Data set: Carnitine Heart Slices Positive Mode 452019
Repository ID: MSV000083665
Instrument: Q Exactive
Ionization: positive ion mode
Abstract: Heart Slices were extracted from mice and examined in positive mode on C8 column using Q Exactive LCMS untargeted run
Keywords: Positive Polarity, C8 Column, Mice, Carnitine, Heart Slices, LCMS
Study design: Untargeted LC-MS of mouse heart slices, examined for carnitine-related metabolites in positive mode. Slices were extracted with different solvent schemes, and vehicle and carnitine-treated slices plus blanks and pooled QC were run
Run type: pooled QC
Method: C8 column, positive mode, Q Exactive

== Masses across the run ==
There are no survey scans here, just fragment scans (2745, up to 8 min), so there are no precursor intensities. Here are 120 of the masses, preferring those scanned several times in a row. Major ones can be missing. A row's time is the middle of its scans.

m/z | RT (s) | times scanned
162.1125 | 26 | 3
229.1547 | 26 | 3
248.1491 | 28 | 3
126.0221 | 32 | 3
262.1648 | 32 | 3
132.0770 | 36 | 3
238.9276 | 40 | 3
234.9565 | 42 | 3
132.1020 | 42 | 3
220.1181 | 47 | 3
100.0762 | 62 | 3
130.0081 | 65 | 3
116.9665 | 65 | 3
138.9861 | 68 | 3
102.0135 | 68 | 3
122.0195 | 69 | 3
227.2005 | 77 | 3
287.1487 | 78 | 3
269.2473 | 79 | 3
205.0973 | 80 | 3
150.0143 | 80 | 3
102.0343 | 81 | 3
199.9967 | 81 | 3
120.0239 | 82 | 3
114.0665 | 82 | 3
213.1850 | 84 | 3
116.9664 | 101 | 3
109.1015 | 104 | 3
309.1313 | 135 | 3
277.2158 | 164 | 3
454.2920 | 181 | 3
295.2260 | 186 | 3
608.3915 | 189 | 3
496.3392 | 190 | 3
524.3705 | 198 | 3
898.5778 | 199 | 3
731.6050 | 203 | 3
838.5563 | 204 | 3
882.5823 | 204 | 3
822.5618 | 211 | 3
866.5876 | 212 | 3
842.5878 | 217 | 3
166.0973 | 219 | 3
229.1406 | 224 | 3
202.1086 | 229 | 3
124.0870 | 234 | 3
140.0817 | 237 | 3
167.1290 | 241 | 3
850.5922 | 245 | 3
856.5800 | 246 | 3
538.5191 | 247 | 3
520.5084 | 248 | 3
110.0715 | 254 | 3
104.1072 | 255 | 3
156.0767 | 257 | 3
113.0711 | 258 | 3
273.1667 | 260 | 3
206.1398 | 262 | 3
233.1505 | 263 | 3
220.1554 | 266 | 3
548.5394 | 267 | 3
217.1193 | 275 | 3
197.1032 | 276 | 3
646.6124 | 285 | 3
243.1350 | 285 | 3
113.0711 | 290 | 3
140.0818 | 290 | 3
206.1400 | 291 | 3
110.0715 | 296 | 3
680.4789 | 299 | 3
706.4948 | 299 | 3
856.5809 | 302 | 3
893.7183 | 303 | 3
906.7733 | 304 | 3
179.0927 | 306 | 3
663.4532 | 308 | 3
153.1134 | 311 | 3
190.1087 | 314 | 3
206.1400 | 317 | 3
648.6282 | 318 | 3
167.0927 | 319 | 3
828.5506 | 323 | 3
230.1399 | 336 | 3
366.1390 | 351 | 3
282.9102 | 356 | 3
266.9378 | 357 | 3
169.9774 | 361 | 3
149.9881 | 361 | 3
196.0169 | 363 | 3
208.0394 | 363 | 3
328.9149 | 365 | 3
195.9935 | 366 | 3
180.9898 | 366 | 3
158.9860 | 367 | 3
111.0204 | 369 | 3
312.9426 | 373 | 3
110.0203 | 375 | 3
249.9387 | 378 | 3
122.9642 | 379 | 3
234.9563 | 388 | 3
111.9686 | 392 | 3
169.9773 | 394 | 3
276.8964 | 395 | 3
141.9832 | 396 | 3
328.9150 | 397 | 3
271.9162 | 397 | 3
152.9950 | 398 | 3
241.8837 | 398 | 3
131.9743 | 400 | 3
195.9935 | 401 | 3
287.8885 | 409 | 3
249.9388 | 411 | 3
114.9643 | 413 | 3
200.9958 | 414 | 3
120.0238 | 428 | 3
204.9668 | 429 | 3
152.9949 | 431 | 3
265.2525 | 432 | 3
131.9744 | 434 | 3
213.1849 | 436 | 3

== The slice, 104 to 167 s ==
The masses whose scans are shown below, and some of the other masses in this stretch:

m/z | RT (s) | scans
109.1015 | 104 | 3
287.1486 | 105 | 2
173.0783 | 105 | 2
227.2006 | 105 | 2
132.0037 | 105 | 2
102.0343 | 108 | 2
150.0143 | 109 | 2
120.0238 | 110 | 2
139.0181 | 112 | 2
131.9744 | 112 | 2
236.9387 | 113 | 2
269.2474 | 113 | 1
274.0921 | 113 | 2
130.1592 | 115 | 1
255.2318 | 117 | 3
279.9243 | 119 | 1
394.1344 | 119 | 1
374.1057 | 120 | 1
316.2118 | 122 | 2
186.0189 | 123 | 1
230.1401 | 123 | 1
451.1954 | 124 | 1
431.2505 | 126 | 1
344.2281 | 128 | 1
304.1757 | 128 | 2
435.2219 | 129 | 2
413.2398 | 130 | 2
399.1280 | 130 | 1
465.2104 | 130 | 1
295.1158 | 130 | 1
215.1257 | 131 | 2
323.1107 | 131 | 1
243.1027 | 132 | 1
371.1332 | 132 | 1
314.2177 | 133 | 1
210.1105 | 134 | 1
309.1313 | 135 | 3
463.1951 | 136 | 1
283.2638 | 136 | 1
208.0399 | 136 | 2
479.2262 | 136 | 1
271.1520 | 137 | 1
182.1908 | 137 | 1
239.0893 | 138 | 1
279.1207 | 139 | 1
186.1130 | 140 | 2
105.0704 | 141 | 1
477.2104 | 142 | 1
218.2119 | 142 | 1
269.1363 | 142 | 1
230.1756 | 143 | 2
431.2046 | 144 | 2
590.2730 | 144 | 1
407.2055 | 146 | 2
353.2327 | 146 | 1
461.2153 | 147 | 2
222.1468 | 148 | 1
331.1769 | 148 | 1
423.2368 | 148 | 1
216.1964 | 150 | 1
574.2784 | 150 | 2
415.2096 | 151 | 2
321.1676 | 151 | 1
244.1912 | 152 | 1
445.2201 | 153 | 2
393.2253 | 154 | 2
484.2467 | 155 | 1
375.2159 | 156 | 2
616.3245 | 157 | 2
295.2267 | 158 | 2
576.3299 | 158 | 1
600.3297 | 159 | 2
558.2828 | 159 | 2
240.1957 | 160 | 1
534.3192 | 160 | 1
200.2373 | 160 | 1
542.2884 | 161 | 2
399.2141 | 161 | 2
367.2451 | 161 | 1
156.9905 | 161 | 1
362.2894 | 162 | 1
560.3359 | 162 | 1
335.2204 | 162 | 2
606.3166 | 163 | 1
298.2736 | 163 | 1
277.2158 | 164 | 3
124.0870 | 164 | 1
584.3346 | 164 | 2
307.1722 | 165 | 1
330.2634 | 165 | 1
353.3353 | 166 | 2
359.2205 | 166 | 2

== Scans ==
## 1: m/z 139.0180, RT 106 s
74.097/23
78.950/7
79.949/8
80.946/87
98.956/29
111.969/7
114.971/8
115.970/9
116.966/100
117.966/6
Reads as inorganic or metal-containing ion.

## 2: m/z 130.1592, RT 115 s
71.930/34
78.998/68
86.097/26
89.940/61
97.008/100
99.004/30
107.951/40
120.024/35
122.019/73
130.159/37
Best ion formula, uncertain: C8H20N+. Much of the strong signal is not assigned to this ion.

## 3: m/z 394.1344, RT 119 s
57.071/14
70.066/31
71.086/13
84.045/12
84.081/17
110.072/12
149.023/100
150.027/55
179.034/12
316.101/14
C15H24NO11+; most likely C15H23NO11 as [M+H]+. No structure assigned. A better scan would help confirm this.

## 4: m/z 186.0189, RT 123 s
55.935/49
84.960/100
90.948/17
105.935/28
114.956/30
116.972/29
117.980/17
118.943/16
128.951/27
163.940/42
Reads as inorganic or metal-containing ion.

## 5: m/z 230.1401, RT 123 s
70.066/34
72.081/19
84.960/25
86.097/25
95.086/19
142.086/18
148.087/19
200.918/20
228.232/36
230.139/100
Best ion formula, uncertain: C11H20NO4+.

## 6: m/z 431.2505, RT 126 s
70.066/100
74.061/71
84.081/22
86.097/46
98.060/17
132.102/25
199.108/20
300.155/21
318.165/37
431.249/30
C19H35N4O7+; most likely C19H34N4O7 as [M+H]+. No structure assigned.
Chance of each structure for C19H34N4O7 [M+H]+:
  CCC(C)C(NC(=O)C(NC(=O)C1CCCN1C(=O)C(N)C(C)O)C(C)O)C(=O)O (in silico) 0.07
  CC(C)CC(NC(=O)C(NC(=O)C1CCCN1C(=O)C(N)C(C)O)C(C)O)C(=O)O (in silico) 0.06
  something else 0.87

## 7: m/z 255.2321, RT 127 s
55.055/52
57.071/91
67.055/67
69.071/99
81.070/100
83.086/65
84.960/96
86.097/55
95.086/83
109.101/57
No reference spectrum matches. No formula scored well. By mass alone: 95.086 C7H11+, 81.070 C6H9+, 69.071 C5H9+, 67.055 C5H7+, 57.071 C4H9+.

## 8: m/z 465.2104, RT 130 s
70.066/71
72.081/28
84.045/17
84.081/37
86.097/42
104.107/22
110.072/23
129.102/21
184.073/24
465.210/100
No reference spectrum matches. No formula scored well. By mass alone: 110.072 C5H8N3+, 86.097 C5H12N+, 84.081 C5H10N+, 72.081 C4H10N+, 70.066 C4H8N+.

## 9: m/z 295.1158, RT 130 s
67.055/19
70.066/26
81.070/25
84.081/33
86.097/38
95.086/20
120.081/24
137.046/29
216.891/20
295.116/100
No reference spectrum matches. No formula scored well. By mass alone: 120.081 C8H10N+, 86.097 C5H12N+, 84.081 C5H10N+, 81.070 C6H9+, 70.066 C4H8N+.

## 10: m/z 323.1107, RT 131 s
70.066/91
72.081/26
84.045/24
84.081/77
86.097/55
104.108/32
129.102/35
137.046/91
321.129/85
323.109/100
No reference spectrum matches. No formula scored well. By mass alone: 104.108 C5H14NO+, 86.097 C5H12N+, 84.081 C5H10N+, 72.081 C4H10N+, 70.066 C4H8N+.

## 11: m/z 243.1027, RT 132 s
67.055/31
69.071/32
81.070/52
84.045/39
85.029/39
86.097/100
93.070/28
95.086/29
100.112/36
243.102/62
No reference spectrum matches. No formula scored well. By mass alone: 100.112 C6H14N+, 86.097 C5H12N+, 85.029 C4H5O2+, 84.045 C4H6NO+, 81.070 C6H9+.

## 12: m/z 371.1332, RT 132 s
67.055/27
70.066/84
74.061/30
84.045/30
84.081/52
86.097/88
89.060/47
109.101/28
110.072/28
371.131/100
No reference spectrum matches. No formula scored well. By mass alone: 89.060 C4H9O2+, 86.097 C5H12N+, 84.081 C5H10N+, 84.045 C4H6NO+, 70.066 C4H8N+.

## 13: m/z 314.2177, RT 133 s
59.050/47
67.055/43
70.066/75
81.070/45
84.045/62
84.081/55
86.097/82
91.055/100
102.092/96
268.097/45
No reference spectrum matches. No formula scored well. By mass alone: 102.092 C5H12NO+, 91.055 C7H7+, 86.097 C5H12N+, 84.045 C4H6NO+, 70.066 C4H8N+.

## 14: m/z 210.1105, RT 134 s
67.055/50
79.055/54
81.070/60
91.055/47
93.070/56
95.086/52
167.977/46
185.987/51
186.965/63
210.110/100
Best ion formula, uncertain: C9H17NNaO3+. Another ion of the same compound would help confirm this.

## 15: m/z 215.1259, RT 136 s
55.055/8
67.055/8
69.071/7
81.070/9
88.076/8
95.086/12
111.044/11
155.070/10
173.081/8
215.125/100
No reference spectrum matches. No formula scored well. Neutral losses: C3H6 to 173.081.

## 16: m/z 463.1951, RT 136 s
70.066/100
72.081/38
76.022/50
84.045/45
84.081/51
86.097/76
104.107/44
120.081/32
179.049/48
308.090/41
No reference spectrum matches. Tentative formulas, best first: C18H32N4O8P+ 0.16. By mass alone: 104.107 C5H14NO+, 86.097 C5H12N+, 84.081 C5H10N+, 84.045 C4H6NO+, 70.066 C4H8N+.

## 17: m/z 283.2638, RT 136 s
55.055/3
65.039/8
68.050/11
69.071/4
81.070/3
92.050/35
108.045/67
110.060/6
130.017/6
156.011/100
Composition C18H35O2+; not identified further. A better scan would help confirm this. Much of the strong signal is not assigned to this ion.

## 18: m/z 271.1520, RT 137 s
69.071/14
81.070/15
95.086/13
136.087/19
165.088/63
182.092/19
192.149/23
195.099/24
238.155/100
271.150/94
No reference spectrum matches. No formula scored well. By mass alone: 136.087 C7H10N3+, 95.086 C7H11+, 81.070 C6H9+, 69.071 C5H9+.

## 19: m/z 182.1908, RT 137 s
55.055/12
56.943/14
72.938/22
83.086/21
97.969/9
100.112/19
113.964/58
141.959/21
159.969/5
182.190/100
Composition C12H24N+; not identified further.

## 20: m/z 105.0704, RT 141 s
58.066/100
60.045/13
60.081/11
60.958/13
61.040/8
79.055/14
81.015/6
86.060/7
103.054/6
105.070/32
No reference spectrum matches. No formula scored well. By mass alone: 103.054 C8H7+, 79.055 C6H7+.

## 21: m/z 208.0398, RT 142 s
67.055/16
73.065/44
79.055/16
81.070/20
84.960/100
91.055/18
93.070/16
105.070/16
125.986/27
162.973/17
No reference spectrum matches. No formula scored well. By mass alone: 73.065 C4H9O+.

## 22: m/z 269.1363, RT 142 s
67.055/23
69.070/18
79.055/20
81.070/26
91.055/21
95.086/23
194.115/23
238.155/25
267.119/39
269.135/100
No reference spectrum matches. No formula scored well. By mass alone: 95.086 C7H11+, 91.055 C7H7+, 81.070 C6H9+, 79.055 C6H7+, 67.055 C5H7+.

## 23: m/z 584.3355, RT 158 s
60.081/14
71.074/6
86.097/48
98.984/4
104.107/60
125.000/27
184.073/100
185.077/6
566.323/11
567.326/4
A weak lead: LPC 22:6;O, C30H50NO8P, [M+H]+.

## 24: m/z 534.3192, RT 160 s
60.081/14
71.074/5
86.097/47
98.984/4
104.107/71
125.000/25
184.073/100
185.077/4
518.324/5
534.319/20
Likely the lipid PC 18:2 (C26H48NO8P, [M+H]+).

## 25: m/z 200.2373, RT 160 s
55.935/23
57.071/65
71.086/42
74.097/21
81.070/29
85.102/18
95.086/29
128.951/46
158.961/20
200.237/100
Best ion formula, uncertain: C13H30N+.

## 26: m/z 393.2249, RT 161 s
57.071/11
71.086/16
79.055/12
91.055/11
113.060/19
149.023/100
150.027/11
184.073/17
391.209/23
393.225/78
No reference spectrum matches. No formula scored well. By mass alone: 113.060 C6H9O2+, 91.055 C7H7+, 79.055 C6H7+, 71.086 C5H11+, 57.071 C4H9+.

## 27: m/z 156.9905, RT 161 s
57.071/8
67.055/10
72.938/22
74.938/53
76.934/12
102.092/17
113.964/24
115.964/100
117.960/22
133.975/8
Reads as inorganic or metal-containing ion. A better scan would help confirm this.

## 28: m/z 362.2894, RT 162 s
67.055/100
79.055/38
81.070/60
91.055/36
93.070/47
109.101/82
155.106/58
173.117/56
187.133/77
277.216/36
C19H40NO5+; most likely C19H36O5 as [M+NH4]+. No structure assigned.

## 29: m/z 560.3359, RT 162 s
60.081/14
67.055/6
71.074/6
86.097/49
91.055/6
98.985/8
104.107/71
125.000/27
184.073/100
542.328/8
C28H51NO8P+; most likely C28H50NO8P as [M+H]+. No structure assigned.

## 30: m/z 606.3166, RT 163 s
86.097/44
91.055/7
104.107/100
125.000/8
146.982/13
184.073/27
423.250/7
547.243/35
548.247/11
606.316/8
Appears at about the same time as scan 23, and together they fit one molecule, C30H50NO8P, as [M+H]+ there and [M+Na]+ here. A weak lead: PC 22:5, C30H50NO8P, [M+Na]+.

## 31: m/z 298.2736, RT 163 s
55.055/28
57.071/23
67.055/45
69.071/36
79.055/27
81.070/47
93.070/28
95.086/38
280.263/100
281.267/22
Composition C18H36NO2+; not identified further.

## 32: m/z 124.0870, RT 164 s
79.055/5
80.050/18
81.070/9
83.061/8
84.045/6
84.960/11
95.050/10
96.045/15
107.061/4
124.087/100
Composition C6H10N3+; not identified further.

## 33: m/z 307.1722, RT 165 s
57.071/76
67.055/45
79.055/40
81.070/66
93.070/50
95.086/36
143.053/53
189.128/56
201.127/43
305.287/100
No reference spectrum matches. No formula scored well. By mass alone: 93.070 C7H9+, 81.070 C6H9+, 79.055 C6H7+, 67.055 C5H7+, 57.071 C4H9+.

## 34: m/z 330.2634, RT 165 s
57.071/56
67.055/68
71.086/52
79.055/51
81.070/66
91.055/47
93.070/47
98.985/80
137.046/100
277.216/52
Composition C18H36NO4+; not identified further.

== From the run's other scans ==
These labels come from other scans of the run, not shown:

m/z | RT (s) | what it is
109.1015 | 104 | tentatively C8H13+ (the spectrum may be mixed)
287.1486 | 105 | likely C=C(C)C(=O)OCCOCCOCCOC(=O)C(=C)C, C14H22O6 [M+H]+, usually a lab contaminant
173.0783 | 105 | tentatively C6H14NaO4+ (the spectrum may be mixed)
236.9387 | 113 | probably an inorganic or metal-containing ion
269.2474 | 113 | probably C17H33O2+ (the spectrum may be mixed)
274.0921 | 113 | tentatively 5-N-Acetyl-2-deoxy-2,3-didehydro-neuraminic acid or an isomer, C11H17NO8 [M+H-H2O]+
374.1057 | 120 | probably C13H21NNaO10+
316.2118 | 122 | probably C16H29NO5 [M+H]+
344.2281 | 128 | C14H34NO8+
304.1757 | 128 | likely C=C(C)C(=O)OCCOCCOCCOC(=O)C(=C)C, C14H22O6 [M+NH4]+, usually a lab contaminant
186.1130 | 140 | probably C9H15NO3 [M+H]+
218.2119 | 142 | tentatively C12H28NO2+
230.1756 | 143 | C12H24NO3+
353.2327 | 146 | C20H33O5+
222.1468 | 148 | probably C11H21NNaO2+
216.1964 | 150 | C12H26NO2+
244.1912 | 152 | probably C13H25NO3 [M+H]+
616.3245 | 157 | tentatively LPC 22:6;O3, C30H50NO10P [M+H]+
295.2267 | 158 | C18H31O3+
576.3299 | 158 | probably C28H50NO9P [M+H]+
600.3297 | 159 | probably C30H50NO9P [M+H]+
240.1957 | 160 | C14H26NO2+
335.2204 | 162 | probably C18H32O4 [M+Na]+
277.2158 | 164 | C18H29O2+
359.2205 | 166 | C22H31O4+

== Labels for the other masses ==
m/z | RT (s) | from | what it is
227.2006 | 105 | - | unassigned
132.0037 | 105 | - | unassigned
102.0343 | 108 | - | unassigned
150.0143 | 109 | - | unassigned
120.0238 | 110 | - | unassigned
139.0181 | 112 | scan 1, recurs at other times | probably an inorganic or metal-containing ion (perhaps background, or a peak's tail)
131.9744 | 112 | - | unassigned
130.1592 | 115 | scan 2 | tentatively C8H20N+ (the spectrum may be mixed)
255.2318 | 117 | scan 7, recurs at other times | unassigned (perhaps background, or a peak's tail)
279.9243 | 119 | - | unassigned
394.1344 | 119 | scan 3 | probably C15H23NO11 [M+H]+
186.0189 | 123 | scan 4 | probably an inorganic or metal-containing ion
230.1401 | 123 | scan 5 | tentatively C11H20NO4+
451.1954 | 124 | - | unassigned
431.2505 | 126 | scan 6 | probably C19H34N4O7 [M+H]+
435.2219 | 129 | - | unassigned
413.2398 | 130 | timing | probably [M+H-H2O]+ of the molecule that gives 431.2505 (C19H34N4O7)
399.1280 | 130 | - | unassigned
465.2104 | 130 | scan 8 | unassigned
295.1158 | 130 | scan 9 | unassigned
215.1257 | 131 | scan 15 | unassigned
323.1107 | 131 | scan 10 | unassigned
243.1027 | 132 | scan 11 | unassigned
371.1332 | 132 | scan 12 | unassigned
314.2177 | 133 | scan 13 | unassigned
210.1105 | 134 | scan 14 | tentatively C9H17NNaO3+
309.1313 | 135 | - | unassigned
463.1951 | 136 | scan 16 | unassigned
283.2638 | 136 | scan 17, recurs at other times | probably C18H35O2+ (the spectrum may be mixed) (perhaps background, or a peak's tail)
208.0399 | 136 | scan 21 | unassigned
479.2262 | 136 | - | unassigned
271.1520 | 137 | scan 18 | unassigned
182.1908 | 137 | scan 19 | probably C12H24N+
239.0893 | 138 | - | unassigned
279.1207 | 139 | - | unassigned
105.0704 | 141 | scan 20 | unassigned
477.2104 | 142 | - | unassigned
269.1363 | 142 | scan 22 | unassigned
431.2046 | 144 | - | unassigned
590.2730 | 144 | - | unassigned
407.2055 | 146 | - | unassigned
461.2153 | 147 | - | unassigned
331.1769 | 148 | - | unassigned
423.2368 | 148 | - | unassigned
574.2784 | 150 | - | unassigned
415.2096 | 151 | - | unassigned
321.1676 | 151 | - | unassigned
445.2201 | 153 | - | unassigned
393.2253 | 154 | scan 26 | unassigned
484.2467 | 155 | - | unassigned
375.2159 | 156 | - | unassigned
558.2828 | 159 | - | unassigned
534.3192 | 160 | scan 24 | likely PC 18:2, C26H48NO8P [M+H]+
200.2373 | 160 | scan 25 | tentatively C13H30N+
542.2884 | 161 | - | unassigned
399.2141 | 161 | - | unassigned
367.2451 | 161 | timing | probably [M+Na]+ of the molecule that gives 362.2894 (C19H36O5)
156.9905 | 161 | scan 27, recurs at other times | probably an inorganic or metal-containing ion (perhaps background, or a peak's tail)
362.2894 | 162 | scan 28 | probably C19H36O5 [M+NH4]+
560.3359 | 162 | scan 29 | probably C28H50NO8P [M+H]+
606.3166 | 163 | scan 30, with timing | probably [M+Na]+ of the molecule that gives 584.3346 (tentatively LPC 22:6;O)
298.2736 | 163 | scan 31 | C18H36NO2+
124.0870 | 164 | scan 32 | probably C6H10N3+
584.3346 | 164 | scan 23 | tentatively LPC 22:6;O, C30H50NO8P [M+H]+
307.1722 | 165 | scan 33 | unassigned
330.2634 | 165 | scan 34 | C18H36NO4+
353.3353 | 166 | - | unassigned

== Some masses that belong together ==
- At 126 s, 2 masses probably come from one molecule, C19H34N4O7: 431.2505 [M+H]+ and 413.2398 [M+H-H2O]+.
- At 162 s, 2 masses probably come from one molecule, C19H36O5: 362.2894 [M+NH4]+ and 367.2451 [M+Na]+.
- At 164 s, 2 masses probably come from one molecule, tentatively LPC 22:6;O (C30H50NO8P): 584.3346 [M+H]+ and 606.3166 [M+Na]+.